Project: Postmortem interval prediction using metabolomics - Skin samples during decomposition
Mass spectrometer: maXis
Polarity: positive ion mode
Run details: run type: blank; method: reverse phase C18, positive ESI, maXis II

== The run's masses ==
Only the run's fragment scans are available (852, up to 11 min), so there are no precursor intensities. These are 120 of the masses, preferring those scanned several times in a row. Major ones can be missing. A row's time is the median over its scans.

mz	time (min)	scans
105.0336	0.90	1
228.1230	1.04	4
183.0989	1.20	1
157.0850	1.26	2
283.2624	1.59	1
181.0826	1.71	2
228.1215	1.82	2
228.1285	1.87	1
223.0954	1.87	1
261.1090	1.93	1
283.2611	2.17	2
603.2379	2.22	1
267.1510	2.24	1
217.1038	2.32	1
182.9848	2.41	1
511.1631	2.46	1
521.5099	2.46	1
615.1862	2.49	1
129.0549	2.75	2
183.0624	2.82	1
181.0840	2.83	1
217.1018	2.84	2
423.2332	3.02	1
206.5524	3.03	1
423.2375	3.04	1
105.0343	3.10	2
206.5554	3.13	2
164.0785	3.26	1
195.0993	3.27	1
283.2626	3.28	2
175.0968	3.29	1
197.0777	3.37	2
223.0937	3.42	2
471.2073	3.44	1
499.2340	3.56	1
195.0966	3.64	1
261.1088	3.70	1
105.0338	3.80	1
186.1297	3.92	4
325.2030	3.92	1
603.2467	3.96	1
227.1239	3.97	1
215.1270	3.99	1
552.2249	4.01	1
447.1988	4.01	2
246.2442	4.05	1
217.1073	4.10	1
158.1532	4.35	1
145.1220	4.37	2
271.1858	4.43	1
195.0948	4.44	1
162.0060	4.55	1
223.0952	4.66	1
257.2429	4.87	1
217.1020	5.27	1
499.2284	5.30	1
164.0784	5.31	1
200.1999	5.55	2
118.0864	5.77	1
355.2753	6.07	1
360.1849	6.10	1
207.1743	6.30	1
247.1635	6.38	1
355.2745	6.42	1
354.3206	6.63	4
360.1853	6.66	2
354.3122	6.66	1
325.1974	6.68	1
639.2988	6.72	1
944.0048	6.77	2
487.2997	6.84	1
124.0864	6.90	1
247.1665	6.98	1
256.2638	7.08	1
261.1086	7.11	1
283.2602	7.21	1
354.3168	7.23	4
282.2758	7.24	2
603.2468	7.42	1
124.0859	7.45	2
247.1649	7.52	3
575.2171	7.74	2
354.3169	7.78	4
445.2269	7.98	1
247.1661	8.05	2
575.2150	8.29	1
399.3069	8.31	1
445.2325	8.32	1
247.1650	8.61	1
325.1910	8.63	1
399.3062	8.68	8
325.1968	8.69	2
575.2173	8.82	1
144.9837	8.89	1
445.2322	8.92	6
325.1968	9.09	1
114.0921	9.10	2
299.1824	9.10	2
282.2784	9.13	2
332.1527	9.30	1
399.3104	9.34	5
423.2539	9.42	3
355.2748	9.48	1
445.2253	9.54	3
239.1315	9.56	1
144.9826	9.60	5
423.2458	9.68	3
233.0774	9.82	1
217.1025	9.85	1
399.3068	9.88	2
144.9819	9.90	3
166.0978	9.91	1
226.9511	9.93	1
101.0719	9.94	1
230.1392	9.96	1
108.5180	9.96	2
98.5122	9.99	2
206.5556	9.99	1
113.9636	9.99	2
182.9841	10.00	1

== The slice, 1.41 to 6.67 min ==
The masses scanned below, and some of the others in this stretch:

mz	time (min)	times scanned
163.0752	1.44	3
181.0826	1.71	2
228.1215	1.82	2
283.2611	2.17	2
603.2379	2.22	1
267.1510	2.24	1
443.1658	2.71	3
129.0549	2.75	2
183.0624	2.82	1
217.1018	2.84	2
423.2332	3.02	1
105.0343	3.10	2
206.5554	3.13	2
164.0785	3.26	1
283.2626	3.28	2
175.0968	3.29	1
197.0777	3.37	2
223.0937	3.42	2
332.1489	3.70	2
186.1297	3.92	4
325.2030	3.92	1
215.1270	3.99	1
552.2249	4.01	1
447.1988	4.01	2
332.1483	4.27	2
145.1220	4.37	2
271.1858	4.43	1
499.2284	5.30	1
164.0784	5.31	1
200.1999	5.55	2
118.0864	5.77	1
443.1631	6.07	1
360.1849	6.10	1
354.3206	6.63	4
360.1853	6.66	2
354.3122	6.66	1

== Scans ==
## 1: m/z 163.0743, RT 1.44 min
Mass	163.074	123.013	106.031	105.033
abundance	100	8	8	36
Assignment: The ion is C10H11O2+. May be an in-source fragment. (p = 0.99)

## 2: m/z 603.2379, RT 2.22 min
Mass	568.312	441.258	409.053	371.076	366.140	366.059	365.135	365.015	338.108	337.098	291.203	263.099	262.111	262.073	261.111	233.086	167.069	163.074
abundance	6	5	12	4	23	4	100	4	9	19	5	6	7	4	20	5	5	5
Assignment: Ranked ion formulas (unconfirmed): C26H39N2O14+, score 0.10.

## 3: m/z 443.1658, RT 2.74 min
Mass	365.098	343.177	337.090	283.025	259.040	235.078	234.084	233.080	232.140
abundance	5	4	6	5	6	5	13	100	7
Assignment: Fragments: 259.040 C8H12NaO8+, 235.078 C7H16NaO7+. The ion is C22H28NaO8+. (p = 0.97)

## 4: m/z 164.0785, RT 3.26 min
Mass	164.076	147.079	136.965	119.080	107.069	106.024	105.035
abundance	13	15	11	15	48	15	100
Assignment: Ion formula probably C10H11O2+. What was isolated is the M+1 isotope of that ion.

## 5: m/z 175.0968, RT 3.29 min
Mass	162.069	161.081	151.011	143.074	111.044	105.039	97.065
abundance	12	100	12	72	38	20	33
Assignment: C8H15O4+; most likely C8H14O4 as [M+H]+. No structure assigned. (p = 0.97).
Ranked candidates for C8H14O4 [M+H]+: 40% Dimethyl adipate, COC(=O)CCCCC(=O)OC | 60% none of these

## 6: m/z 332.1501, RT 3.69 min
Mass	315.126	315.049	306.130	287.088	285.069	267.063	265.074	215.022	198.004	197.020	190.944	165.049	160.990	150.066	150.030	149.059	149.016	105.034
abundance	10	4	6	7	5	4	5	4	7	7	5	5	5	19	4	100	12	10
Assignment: [M+NH4]+ of C18H18O5: Diethylene glycol dibenzoate, O=C(OCCOCCOC(=O)c1ccccc1)c1ccccc1. (p = 0.92).
Ranked candidates for C18H18O5 [M+NH4]+: 92% Diethylene glycol dibenzoate, O=C(OCCOCCOC(=O)c1ccccc1)c1ccccc1 | 8% none of these

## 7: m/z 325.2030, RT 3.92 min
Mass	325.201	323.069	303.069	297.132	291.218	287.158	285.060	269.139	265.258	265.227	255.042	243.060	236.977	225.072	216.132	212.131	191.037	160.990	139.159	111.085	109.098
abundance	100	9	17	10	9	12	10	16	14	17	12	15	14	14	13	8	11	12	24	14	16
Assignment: Ion formula probably C18H29O5+. This scan alone may not settle the call. Some main peaks are unassigned, so the spectrum may be mixed.

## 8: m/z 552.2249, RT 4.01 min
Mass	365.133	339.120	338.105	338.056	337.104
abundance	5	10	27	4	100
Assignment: Ion formula probably C28H31FN5O6+. (p = 0.57)

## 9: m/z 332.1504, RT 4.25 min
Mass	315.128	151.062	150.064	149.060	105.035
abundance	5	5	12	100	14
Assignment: Fragment formulas: 149.060 C9H9O2+, 105.035 C7H5O+. [M+NH4]+ of C18H18O5: Diethylene glycol dibenzoate, O=C(OCCOCCOC(=O)c1ccccc1)c1ccccc1. (p = 0.94). Likely class: Benzene and substituted derivatives.
Ranked candidates for C18H18O5 [M+NH4]+: 94% Diethylene glycol dibenzoate, O=C(OCCOCCOC(=O)c1ccccc1)c1ccccc1 | 6% none of these

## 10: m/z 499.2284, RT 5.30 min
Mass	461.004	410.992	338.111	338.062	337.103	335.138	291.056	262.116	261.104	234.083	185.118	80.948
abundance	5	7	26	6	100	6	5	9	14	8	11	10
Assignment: Ion formula probably C26H36NaO8+. Another ion of the same compound would help confirm this. (p = 0.63)

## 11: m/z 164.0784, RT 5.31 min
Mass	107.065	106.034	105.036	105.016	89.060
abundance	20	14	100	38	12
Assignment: The ion is C10H11O2+. What was isolated is the M+1 isotope of that ion.

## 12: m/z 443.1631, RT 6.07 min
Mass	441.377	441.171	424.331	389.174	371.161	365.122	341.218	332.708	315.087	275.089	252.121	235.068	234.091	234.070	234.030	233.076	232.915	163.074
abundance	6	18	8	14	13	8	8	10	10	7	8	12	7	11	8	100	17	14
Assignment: Ion formula probably C22H28NaO8+. Another ion of the same compound would help confirm this. (p = 0.54)

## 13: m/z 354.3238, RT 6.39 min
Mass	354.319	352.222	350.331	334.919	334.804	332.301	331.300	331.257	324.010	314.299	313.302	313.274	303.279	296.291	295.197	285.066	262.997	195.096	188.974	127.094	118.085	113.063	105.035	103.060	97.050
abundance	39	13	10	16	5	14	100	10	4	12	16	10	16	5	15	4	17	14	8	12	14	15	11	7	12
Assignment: By mass alone: 118.085 C5H12NO2+, 97.050 C3H5N4+.

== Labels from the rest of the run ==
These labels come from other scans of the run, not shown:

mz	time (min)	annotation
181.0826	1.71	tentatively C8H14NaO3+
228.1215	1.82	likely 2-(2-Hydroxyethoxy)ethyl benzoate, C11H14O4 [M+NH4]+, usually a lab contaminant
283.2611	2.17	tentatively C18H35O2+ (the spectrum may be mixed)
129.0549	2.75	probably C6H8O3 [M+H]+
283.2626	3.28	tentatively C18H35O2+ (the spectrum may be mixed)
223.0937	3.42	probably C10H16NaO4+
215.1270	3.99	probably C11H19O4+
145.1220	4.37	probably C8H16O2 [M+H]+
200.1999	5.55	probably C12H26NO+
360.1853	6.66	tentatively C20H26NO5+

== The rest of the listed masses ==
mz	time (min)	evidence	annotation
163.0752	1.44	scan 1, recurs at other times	C10H11O2+ (perhaps background, or a peak's tail)
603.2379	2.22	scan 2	unknown
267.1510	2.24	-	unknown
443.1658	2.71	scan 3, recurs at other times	C22H28NaO8+ (perhaps background, or a peak's tail)
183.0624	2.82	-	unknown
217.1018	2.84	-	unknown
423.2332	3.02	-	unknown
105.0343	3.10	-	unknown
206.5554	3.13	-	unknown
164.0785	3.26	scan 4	perhaps an isotope peak of C10H11O2+
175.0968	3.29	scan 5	probably C8H14O4 [M+H]+
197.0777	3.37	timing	probably [M+Na]+ of the molecule that gives 175.0968 (C8H14O4)
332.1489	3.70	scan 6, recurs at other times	Diethylene glycol dibenzoate, C18H18O5 [M+NH4]+, usually a lab contaminant (perhaps background, or a peak's tail)
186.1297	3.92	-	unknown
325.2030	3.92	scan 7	tentatively C18H29O5+ (the spectrum may be mixed)
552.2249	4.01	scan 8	tentatively C28H31FN5O6+
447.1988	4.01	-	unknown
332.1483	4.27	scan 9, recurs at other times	Diethylene glycol dibenzoate, C18H18O5 [M+NH4]+, usually a lab contaminant (perhaps background, or a peak's tail)
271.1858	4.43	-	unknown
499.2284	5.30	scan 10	tentatively C26H36NaO8+
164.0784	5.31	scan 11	perhaps an isotope peak of C10H11O2+
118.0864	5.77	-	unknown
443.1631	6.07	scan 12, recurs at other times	tentatively C22H28NaO8+ (perhaps background, or a peak's tail)
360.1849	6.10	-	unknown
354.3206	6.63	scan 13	unknown
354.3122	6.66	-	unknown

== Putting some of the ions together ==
- At 3.29 min, 2 masses probably come from one molecule, C8H14O4: 175.0968 [M+H]+ and 197.0777 [M+Na]+.